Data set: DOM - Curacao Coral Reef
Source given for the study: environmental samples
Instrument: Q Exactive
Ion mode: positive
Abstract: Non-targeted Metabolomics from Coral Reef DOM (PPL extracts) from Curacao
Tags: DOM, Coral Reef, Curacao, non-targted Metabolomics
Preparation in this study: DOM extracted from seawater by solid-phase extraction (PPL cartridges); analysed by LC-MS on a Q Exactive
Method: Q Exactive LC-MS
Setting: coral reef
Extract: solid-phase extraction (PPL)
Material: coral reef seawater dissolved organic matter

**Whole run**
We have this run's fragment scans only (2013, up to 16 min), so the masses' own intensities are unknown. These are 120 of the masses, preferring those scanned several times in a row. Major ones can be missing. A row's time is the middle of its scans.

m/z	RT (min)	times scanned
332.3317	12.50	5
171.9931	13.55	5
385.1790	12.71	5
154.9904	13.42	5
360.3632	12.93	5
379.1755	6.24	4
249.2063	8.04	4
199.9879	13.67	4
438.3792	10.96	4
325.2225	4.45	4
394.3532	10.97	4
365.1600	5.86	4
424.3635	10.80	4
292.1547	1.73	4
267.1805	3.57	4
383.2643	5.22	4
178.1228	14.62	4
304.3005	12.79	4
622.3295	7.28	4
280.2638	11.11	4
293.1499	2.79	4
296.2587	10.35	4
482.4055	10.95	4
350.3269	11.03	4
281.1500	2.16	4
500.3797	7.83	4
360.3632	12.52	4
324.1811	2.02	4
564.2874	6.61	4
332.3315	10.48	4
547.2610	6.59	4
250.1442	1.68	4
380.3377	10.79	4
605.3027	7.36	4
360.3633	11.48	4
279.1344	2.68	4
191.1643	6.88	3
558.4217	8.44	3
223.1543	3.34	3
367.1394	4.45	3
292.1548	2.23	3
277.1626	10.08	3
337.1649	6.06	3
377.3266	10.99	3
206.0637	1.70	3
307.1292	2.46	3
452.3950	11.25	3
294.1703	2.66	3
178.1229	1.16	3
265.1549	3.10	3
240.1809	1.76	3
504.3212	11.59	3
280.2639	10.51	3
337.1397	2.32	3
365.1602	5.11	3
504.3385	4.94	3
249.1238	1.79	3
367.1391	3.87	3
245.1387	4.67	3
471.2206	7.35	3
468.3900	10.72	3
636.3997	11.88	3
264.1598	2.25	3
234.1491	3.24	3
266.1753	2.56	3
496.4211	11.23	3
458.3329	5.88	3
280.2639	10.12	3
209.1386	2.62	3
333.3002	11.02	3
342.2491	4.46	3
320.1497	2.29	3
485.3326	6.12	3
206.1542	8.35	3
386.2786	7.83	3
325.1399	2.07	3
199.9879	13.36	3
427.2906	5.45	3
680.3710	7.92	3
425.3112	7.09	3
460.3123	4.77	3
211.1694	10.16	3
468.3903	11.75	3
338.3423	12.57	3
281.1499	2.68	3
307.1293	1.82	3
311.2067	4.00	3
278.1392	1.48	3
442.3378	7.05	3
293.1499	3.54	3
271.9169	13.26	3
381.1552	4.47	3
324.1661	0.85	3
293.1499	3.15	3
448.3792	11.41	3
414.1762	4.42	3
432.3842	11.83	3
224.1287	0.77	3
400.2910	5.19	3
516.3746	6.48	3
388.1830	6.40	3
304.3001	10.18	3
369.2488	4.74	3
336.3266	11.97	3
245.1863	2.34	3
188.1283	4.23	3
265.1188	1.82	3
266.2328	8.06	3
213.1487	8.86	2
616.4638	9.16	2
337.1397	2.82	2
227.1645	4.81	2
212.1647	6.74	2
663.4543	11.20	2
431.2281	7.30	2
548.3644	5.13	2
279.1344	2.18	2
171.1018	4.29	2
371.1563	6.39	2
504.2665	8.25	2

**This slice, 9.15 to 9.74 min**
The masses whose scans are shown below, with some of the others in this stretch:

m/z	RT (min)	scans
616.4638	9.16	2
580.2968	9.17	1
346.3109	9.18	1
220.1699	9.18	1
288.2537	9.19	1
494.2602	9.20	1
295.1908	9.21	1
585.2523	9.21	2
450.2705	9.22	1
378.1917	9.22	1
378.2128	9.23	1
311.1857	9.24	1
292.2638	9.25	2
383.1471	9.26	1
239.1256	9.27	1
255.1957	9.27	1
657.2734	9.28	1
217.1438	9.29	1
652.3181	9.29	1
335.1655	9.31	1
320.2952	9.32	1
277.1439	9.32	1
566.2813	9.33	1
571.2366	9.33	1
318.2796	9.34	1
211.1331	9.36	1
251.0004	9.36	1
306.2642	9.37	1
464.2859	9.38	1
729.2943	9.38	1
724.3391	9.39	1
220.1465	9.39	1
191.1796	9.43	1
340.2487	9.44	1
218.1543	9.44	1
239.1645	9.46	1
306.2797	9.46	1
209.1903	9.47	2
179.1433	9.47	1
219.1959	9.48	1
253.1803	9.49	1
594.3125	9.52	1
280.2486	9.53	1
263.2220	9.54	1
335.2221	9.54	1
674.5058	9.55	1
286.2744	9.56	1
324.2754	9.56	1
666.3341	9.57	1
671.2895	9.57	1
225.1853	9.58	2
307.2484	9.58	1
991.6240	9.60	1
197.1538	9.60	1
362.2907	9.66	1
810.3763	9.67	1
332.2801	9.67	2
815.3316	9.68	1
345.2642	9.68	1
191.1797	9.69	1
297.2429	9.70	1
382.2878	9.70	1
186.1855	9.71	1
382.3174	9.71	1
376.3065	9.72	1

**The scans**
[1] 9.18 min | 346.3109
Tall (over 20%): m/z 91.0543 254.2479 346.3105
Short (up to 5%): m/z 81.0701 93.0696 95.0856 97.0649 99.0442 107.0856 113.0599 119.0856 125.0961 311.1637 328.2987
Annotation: Likely formula C23H40NO ([M]+, ion C23H40NO+).
Annotated peaks: m/z 81.0701 C6H9+; m/z 91.0543 C7H7+; m/z 95.0856 C7H11+; m/z 107.0856 C8H11+; m/z 119.0856 C9H11+; m/z 254.2479 C16H32NO+; m/z 346.3105 C23H40NO+ precursor
Structure candidates for C23H40NO [M]+, most likely first: CC(=O)CCCCCCCCCCCC[N+](C)(C)Cc1ccccc1 20%; other 80%

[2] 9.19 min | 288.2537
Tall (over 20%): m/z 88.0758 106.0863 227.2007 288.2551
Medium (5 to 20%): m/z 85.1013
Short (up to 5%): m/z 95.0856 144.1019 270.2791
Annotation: Neutral formula C16H33NO3 ([M+H]+); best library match Lauryl diethanolamide, SMILES OCCN(CCO)C(=O)CCCCCCCCCCC. The spectrum does not place double bonds or branches.
Annotated peaks: m/z 85.1013 C6H13+; m/z 88.0758 C4H10NO+; m/z 95.0856 C7H11+; m/z 106.0863 C4H12NO2+; m/z 227.2007 C14H27O2+; m/z 288.2551 C16H34NO3+ precursor

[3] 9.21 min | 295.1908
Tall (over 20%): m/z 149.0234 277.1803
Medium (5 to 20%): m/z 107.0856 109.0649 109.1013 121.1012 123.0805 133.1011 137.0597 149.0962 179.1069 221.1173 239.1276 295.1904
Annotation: Ion formula C17H27O4+; adduct and structure open.
Annotated peaks: m/z 107.0856 C8H11+; m/z 109.0649 C7H9O+; m/z 109.1013 C8H13+; m/z 121.1012 C9H13+; m/z 123.0805 C8H11O+; m/z 133.1011 C10H13+; m/z 137.0597 C8H9O2+; m/z 149.0234 C8H5O3+; m/z 149.0962 C10H13O+; m/z 179.1069 C11H15O2+; m/z 221.1173 C13H17O3+; m/z 239.1276 C13H19O4+; m/z 277.1803 C17H25O3+; m/z 295.1904 C17H27O4+ precursor

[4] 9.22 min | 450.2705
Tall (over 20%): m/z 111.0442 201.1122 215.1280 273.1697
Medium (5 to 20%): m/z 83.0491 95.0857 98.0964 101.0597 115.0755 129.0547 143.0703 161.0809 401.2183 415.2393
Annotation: Likely formula C21H36O9 ([M+NH4]+, ion C21H40NO9+).
Annotated peaks: m/z 83.0491 C5H7O+; m/z 95.0857 C7H11+; m/z 101.0597 C5H9O2+; m/z 111.0442 C6H7O2+; m/z 115.0755 C6H11O2+; m/z 129.0547 C6H9O3+; m/z 143.0703 C7H11O3+; m/z 161.0809 C7H13O4+; m/z 201.1122 C10H17O4+; m/z 215.1280 C11H19O4+; m/z 273.1697 C14H25O5+; m/z 401.2183 C20H33O8+

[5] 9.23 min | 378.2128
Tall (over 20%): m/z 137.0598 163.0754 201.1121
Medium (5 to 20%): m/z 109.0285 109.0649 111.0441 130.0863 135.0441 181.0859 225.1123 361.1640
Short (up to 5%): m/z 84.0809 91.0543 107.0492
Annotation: Likely formula C17H28O8 ([M+NH4]+, ion C17H32NO8+). A better scan would help confirm this.
Annotated peaks: m/z 91.0543 C7H7+; m/z 107.0492 C7H7O+; m/z 109.0285 C6H5O2+; m/z 109.0649 C7H9O+; m/z 111.0441 C6H7O2+; m/z 135.0441 C8H7O2+; m/z 137.0598 C8H9O2+; m/z 163.0754 C10H11O2+; m/z 181.0859 C10H13O3+; m/z 201.1121 C10H17O4+

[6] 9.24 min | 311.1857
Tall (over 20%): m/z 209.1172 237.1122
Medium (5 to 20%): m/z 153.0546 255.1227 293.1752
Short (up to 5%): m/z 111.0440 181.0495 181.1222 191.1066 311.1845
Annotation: Likely formula C17H26O5 ([M+H]+, ion C17H27O5+).
Annotated peaks: m/z 111.0440 C6H7O2+; m/z 153.0546 C8H9O3+; m/z 181.0495 C9H9O4+; m/z 191.1066 C12H15O2+; m/z 209.1172 C12H17O3+; m/z 237.1122 C13H17O4+; m/z 255.1227 C13H19O5+; m/z 293.1752 C17H25O4+; m/z 311.1845 C17H27O5+ precursor

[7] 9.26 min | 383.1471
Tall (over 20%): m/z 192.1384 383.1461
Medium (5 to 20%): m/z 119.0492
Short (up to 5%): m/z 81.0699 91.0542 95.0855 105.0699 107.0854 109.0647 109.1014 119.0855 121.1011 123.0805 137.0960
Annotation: Ion formula C20H24NaO6+; adduct and structure open. Another ion of the same compound would help confirm this.

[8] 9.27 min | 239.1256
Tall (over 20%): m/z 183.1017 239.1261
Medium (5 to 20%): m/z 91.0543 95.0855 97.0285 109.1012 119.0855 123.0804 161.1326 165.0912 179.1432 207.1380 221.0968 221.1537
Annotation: Likely formula C11H20O4 ([M+Na]+, ion C11H20NaO4+). A better scan would help confirm this.
Annotated peaks: m/z 91.0543 C7H7+; m/z 95.0855 C7H11+; m/z 97.0285 C5H5O2+; m/z 109.1012 C8H13+; m/z 119.0855 C9H11+; m/z 123.0804 C8H11O+; m/z 165.0912 C10H13O2+; m/z 183.1017 C10H15O3+; m/z 239.1261 C11H20NaO4+ precursor

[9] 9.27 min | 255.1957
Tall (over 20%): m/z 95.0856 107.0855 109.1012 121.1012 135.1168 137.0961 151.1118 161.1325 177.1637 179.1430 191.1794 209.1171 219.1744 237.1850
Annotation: Ion formula C15H27O3+; adduct and structure open.
Annotated peaks: m/z 95.0856 C7H11+; m/z 107.0855 C8H11+; m/z 109.1012 C8H13+; m/z 121.1012 C9H13+; m/z 135.1168 C10H15+; m/z 137.0961 C9H13O+; m/z 151.1118 C10H15O+; m/z 161.1325 C12H17+; m/z 177.1637 C13H21+; m/z 179.1430 C12H19O+; m/z 191.1794 C14H23+; m/z 219.1744 C15H23O+; m/z 237.1850 C15H25O2+

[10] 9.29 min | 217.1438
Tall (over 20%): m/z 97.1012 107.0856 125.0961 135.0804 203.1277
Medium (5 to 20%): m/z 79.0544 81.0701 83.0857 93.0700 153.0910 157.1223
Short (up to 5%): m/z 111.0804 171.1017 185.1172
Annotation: Comes out with scan 8, and together they fit one molecule, C11H20O4, as [M+Na]+ there and [M+H]+ here. [M+H]+ of C11H20O4, probably Dimethyl azelate, COC(=O)CCCCCCCC(=O)OC.
Annotated peaks: m/z 79.0544 C6H7+; m/z 81.0701 C6H9+; m/z 83.0857 C6H11+; m/z 93.0700 C7H9+; m/z 97.1012 C7H13+; m/z 107.0856 C8H11+; m/z 125.0961 C8H13O+; m/z 135.0804 C9H11O+; m/z 153.0910 C9H13O2+; m/z 157.1223 C9H17O2+ from *CCCCCCCC(=O)OC; m/z 171.1017 C9H15O3+; m/z 203.1277 C10H19O4+
Structure candidates for C11H20O4 [M+H]+, most likely first: Dimethyl azelate, COC(=O)CCCCCCCC(=O)OC 71%; 10-Methoxy-10-oxodecanoic acid, COC(=O)CCCCCCCCC(=O)O 4%; other 25%

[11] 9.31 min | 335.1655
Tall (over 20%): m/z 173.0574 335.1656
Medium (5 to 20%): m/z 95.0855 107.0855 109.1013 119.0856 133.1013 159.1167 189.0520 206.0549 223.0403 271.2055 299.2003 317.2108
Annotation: By mass alone: 159.1167 C12H15+, 133.1013 C10H13+, 119.0856 C9H11+, 109.1013 C8H13+, 107.0855 C8H11+, 95.0855 C7H11+.

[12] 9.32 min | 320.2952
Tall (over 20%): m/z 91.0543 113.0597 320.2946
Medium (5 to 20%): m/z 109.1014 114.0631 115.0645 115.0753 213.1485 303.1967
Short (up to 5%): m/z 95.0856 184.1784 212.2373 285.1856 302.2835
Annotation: [M]+ of C21H38NO; a weak lead is benzyl-(2-hydroxydodecyl)-dimethylazanium, CCCCCCCCCCC(O)C[N+](C)(C)Cc1ccccc1 or something close to it.

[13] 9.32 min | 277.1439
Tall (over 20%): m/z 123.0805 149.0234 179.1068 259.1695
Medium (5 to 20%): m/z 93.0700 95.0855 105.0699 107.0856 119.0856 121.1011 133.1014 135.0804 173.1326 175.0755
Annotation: Ion formula C16H21O4+; adduct and structure open.
Annotated peaks: m/z 93.0700 C7H9+; m/z 95.0855 C7H11+; m/z 105.0699 C8H9+; m/z 107.0856 C8H11+; m/z 119.0856 C9H11+; m/z 121.1011 C9H13+; m/z 123.0805 C8H11O+; m/z 133.1014 C10H13+; m/z 135.0804 C9H11O+; m/z 149.0234 C8H5O3+; m/z 173.1326 C13H17+; m/z 175.0755 C11H11O2+; m/z 179.1068 C11H15O2+

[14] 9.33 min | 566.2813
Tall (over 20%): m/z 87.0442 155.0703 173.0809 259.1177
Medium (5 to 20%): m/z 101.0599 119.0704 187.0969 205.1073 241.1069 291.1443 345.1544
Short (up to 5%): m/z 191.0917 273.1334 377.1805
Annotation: Likely formula C25H40O13 ([M+NH4]+, ion C25H44NO13+). Class: Carboxylic acids and derivatives.
Annotated peaks: m/z 87.0442 C4H7O2+; m/z 101.0599 C5H9O2+; m/z 119.0704 C5H11O3+; m/z 155.0703 C8H11O3+; m/z 173.0809 C8H13O4+; m/z 187.0969 C9H15O4+; m/z 205.1073 C9H17O5+; m/z 241.1069 C12H17O5+; m/z 259.1177 C12H19O6+; m/z 291.1443 C13H23O7+; m/z 345.1544 C16H25O8+; m/z 377.1805 C17H29O9+
Structure candidates for C25H40O13 [M+NH4]+, most likely first: COC(=O)CC(C)OC(=O)CC(C)OC(=O)CC(C)OC(=O)CC(C)OC(=O)CC(C)OC(=O)CC(C)O (in silico) 16%; other 84%

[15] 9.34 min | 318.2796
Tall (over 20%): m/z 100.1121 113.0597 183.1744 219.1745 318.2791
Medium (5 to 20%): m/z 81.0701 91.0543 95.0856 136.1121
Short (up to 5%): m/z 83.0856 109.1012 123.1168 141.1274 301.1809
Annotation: Best ion formula, uncertain: C21H36NO+.
Annotated peaks: m/z 81.0701 C6H9+; m/z 91.0543 C7H7+; m/z 95.0856 C7H11+; m/z 100.1121 C6H14N+; m/z 109.1012 C8H13+; m/z 136.1121 C9H14N+; m/z 183.1744 C12H23O+; m/z 219.1745 C15H23O+; m/z 318.2791 C21H36NO+ precursor

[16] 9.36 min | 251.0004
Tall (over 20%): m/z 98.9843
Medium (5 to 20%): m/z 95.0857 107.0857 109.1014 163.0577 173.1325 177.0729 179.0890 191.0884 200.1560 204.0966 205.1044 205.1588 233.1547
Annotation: [M+H]+ of C6H13Cl2O4P; a weak lead is Bis-(1-chloro-2-propyl) phosphate, CC(CCl)OP(=O)(O)OC(C)CCl or something close to it.

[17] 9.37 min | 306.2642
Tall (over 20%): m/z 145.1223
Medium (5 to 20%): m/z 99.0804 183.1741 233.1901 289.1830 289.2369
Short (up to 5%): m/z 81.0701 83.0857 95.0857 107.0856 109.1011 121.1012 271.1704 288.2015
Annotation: Best ion formula, uncertain: C16H36NO4+.
Annotated peaks: m/z 99.0804 C6H11O+; m/z 109.1011 C8H13+; m/z 121.1012 C9H13+; m/z 145.1223 C8H17O2+; m/z 289.2369 C16H33O4+

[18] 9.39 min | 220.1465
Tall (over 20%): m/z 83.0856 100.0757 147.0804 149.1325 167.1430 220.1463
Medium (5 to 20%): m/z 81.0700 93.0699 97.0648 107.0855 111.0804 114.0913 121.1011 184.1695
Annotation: [M+H]+ of C11H22ClNO; a weak lead is 11-chloroundecanamide, NC(=O)CCCCCCCCCCCl or something close to it.
Annotated peaks: m/z 81.0700 C6H9+; m/z 83.0856 C6H11+; m/z 93.0699 C7H9+; m/z 97.0648 C6H9O+; m/z 100.0757 C5H10NO+; m/z 107.0855 C8H11+; m/z 111.0804 C7H11O+; m/z 114.0913 C6H12NO+; m/z 184.1695 C11H22NO+; m/z 220.1463 C11H23ClNO+ precursor

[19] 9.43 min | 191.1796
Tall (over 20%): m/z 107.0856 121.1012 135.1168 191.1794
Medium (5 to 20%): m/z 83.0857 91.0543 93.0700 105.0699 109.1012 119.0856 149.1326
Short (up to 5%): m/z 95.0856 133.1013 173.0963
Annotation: Ion formula C14H23+; adduct and structure open.
Annotated peaks: m/z 83.0857 C6H11+; m/z 91.0543 C7H7+; m/z 93.0700 C7H9+; m/z 95.0856 C7H11+; m/z 105.0699 C8H9+; m/z 107.0856 C8H11+; m/z 109.1012 C8H13+; m/z 119.0856 C9H11+; m/z 121.1012 C9H13+; m/z 133.1013 C10H13+; m/z 135.1168 C10H15+; m/z 149.1326 C11H17+; m/z 191.1794 C14H23+ precursor

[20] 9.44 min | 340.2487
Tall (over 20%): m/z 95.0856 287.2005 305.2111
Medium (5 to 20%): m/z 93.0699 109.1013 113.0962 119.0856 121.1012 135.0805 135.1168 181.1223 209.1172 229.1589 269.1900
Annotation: Ion formula C19H34NO4+; adduct and structure open.
Annotated peaks: m/z 93.0699 C7H9+; m/z 95.0856 C7H11+; m/z 109.1013 C8H13+; m/z 113.0962 C7H13O+; m/z 119.0856 C9H11+; m/z 121.1012 C9H13+; m/z 135.0805 C9H11O+; m/z 135.1168 C10H15+; m/z 181.1223 C11H17O2+; m/z 209.1172 C12H17O3+; m/z 229.1589 C16H21O+; m/z 269.1900 C19H25O+; m/z 287.2005 C19H27O2+; m/z 305.2111 C19H29O3+

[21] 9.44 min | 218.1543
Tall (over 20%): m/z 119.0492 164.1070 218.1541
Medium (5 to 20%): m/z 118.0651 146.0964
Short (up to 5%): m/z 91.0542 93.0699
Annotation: Likely formula C14H19NO ([M+H]+, ion C14H20NO+). Class: Benzene and substituted derivatives.
Annotated peaks: m/z 118.0651 C8H8N+; m/z 119.0492 C8H7O+; m/z 146.0964 C10H12N+; m/z 164.1070 C10H14NO+; m/z 218.1541 C14H20NO+ precursor

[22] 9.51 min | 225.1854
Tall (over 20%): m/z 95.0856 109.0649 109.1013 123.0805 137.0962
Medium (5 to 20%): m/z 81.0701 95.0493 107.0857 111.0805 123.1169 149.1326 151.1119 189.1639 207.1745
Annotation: Ion formula C14H25O2+; adduct and structure open.
Annotated peaks: m/z 81.0701 C6H9+; m/z 95.0493 C6H7O+; m/z 95.0856 C7H11+; m/z 107.0857 C8H11+; m/z 109.0649 C7H9O+; m/z 109.1013 C8H13+; m/z 111.0805 C7H11O+; m/z 123.0805 C8H11O+; m/z 123.1169 C9H15+; m/z 137.0962 C9H13O+; m/z 149.1326 C11H17+; m/z 151.1119 C10H15O+; m/z 189.1639 C14H21+; m/z 207.1745 C14H23O+

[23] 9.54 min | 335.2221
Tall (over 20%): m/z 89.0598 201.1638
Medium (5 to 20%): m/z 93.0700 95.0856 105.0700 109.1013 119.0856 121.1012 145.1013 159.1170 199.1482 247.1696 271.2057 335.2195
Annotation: Likely formula C20H30O4 ([M+H]+, ion C20H31O4+).
Annotated peaks: m/z 93.0700 C7H9+; m/z 95.0856 C7H11+; m/z 105.0700 C8H9+; m/z 109.1013 C8H13+; m/z 119.0856 C9H11+; m/z 121.1012 C9H13+; m/z 145.1013 C11H13+; m/z 159.1170 C12H15+; m/z 199.1482 C15H19+; m/z 201.1638 C15H21+; m/z 247.1696 C16H23O2+; m/z 271.2057 C19H27O+; m/z 335.2195 C20H31O4+ precursor
Structure candidates for C20H30O4 [M+H]+, most likely first: CC(C)C1(O)C=C2C(=O)CC3C(C)(C(=O)O)CCCC3(C)C2CC1 8%; CC1(C(=O)O)CCCC2(C)C3CC4OC(C)(C)C4(O)C=C3CCC12 4%; other 88%

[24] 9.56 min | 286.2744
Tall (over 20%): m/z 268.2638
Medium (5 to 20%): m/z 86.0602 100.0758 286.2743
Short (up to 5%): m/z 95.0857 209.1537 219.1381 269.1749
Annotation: Likely formula C17H35NO2 ([M+H]+, ion C17H36NO2+).
Annotated peaks: m/z 86.0602 C4H8NO+; m/z 100.0758 C5H10NO+; m/z 268.2638 C17H34NO+; m/z 286.2743 C17H36NO2+ precursor

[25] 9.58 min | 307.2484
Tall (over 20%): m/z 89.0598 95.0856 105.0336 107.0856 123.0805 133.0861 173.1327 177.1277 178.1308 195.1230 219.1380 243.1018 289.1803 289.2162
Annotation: Likely formula C16H34O5 ([M+H]+, ion C16H35O5+).
Annotated peaks: m/z 89.0598 C4H9O2+; m/z 95.0856 C7H11+; m/z 107.0856 C8H11+; m/z 123.0805 C8H11O+; m/z 133.0861 C6H13O3+; m/z 195.1230 C8H19O5+
Structure candidates for C16H34O5 [M+H]+, most likely first: CCCCCCCCOCCOCCOCCOCCO 28%; other 72%

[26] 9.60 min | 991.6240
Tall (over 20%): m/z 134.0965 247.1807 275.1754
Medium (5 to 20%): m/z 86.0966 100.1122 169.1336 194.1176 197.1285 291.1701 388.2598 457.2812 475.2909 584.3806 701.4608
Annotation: By mass alone: 169.1336 C9H17N2O+, 134.0965 C9H12N+, 100.1122 C6H14N+, 86.0966 C5H12N+.

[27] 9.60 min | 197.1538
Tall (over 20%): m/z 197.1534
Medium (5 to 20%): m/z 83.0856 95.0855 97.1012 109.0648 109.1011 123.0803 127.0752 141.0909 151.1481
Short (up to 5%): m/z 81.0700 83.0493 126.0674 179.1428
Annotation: Ion formula C12H21O2+; adduct and structure open.
Annotated peaks: m/z 81.0700 C6H9+; m/z 83.0493 C5H7O+; m/z 83.0856 C6H11+; m/z 95.0855 C7H11+; m/z 97.1012 C7H13+; m/z 109.0648 C7H9O+; m/z 109.1011 C8H13+; m/z 123.0803 C8H11O+; m/z 127.0752 C7H11O2+; m/z 141.0909 C8H13O2+; m/z 151.1481 C11H19+; m/z 179.1428 C12H19O+; m/z 197.1534 C12H21O2+ precursor

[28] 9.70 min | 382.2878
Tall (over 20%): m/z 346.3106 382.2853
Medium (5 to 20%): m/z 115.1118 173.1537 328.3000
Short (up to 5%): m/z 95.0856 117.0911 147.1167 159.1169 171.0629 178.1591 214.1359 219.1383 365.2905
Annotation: Losses from the precursor: HCl to 346.3106. By mass alone: 173.1537 C10H21O2+, 159.1169 C12H15+, 147.1167 C11H15+, 117.0911 C6H13O2+, 115.1118 C7H15O+, 95.0856 C7H11+.

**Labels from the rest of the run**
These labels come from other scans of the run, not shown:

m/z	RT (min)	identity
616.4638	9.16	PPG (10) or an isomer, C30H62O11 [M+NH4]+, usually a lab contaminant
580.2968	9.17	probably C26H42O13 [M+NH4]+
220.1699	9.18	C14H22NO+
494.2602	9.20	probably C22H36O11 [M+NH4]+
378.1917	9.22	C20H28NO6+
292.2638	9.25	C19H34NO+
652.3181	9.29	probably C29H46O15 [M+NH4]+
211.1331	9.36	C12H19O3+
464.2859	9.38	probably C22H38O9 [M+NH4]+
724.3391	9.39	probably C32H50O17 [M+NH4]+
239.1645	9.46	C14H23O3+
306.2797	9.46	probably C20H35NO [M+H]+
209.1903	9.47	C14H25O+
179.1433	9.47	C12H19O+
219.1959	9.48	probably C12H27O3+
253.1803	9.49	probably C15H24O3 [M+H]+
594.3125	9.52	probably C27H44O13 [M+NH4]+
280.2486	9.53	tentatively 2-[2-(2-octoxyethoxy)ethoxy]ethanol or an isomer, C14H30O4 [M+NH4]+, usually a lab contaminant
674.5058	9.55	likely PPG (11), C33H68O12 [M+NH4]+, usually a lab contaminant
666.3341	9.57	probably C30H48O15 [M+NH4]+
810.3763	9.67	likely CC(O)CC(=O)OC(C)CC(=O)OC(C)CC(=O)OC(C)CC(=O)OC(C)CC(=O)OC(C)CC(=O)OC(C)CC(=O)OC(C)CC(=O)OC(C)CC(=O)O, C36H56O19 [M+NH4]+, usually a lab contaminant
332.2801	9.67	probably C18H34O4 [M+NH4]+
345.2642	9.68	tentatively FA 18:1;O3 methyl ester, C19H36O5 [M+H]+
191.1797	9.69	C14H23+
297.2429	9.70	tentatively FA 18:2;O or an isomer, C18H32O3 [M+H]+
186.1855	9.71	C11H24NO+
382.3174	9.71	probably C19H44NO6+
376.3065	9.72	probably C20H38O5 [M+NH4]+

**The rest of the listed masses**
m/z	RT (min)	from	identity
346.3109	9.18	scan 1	probably C23H40NO [M]+
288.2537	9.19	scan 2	putatively Lauryl diethanolamide or an isomer, C16H33NO3 [M+H]+, usually a lab contaminant
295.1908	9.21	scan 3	C17H27O4+
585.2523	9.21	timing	probably [M+Na]+ of the molecule that gives 580.2968 (C26H42O13)
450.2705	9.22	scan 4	probably C21H36O9 [M+NH4]+
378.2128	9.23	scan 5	probably C17H28O8 [M+NH4]+
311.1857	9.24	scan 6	probably C17H26O5 [M+H]+
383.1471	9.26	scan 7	probably C20H24NaO6+
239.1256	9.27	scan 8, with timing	probably [M+Na]+ of the molecule that gives 217.1438 (likely Dimethyl azelate)
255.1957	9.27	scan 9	C15H27O3+
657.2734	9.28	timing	probably [M+Na]+ of the molecule that gives 652.3181 (C29H46O15)
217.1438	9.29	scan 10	likely Dimethyl azelate, C11H20O4 [M+H]+
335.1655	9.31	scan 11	no label
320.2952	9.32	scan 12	tentatively benzyl-(2-hydroxydodecyl)-dimethylazanium or an isomer, C21H38NO [M]+, usually a lab contaminant
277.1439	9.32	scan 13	C16H21O4+
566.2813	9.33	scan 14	probably C25H40O13 [M+NH4]+
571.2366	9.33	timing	probably [M+Na]+ of the molecule that gives 566.2813 (C25H40O13)
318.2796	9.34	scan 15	tentatively C21H36NO+
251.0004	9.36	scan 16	tentatively Bis-(1-chloro-2-propyl) phosphate or an isomer, C6H13Cl2O4P [M+H]+, usually a lab contaminant
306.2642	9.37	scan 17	tentatively C16H36NO4+
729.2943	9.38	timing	probably [M+Na]+ of the molecule that gives 724.3391 (C32H50O17)
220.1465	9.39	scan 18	tentatively 11-chloroundecanamide or an isomer, C11H22ClNO [M+H]+, usually a lab contaminant
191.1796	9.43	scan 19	C14H23+
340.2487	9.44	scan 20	C19H34NO4+
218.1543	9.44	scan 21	probably C14H19NO [M+H]+
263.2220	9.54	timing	probably [M+H]+ of the molecule that gives 280.2486 (tentatively 2-[2-(2-octoxyethoxy)ethoxy]ethanol or an isomer), usually a lab contaminant
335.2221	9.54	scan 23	probably C20H30O4 [M+H]+
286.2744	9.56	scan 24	probably C17H35NO2 [M+H]+
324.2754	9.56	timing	probably [M+NH4]+ of the molecule that gives 307.2484 (C16H34O5)
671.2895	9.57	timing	probably [M+Na]+ of the molecule that gives 666.3341 (C30H48O15)
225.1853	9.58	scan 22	C14H25O2+
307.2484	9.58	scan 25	probably C16H34O5 [M+H]+
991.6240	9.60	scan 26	no label
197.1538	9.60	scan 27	C12H21O2+
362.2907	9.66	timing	probably [M+NH4]+ of the molecule that gives 345.2642 (tentatively FA 18:1;O3 methyl ester)
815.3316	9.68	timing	probably [M+Na]+ of the molecule that gives 810.3763 (C36H56O19), usually a lab contaminant
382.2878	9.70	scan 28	no label

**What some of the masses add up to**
- At 9.17 min, 2 masses probably come from one molecule, C26H42O13: 580.2968 [M+NH4]+ and 585.2523 [M+Na]+.
- At 9.29 min, 2 masses probably come from one molecule, likely Dimethyl azelate (C11H20O4): 217.1438 [M+H]+ and 239.1256 [M+Na]+.
- At 9.29 min, 2 masses probably come from one molecule, C29H46O15: 652.3181 [M+NH4]+ and 657.2734 [M+Na]+.
- At 9.33 min, 2 masses probably come from one molecule, C25H40O13: 566.2813 [M+NH4]+ and 571.2366 [M+Na]+.
- At 9.39 min, 2 masses probably come from one molecule, C32H50O17: 724.3391 [M+NH4]+ and 729.2943 [M+Na]+.
- At 9.53 min, 2 masses probably come from one molecule, tentatively 2-[2-(2-octoxyethoxy)ethoxy]ethanol or an isomer (C14H30O4), usually a lab contaminant: 280.2486 [M+NH4]+ and 263.2220 [M+H]+.
- At 9.57 min, 2 masses probably come from one molecule, C30H48O15: 666.3341 [M+NH4]+ and 671.2895 [M+Na]+.
- At 9.58 min, 2 masses probably come from one molecule, C16H34O5: 307.2484 [M+H]+ and 324.2754 [M+NH4]+.
- At 9.67 min, 2 masses probably come from one molecule, likely CC(O)CC(=O)OC(C)CC(=O)OC(C)CC(=O)OC(C)CC(=O)OC(C)CC(=O)OC(C)CC(=O)OC(C)CC(=O)OC(C)CC(=O)OC(C)CC(=O)O (C36H56O19), usually a lab contaminant: 810.3763 [M+NH4]+ and 815.3316 [M+Na]+.
- At 9.68 min, 2 masses probably come from one molecule, tentatively FA 18:1;O3 methyl ester (C19H36O5): 345.2642 [M+H]+ and 362.2907 [M+NH4]+.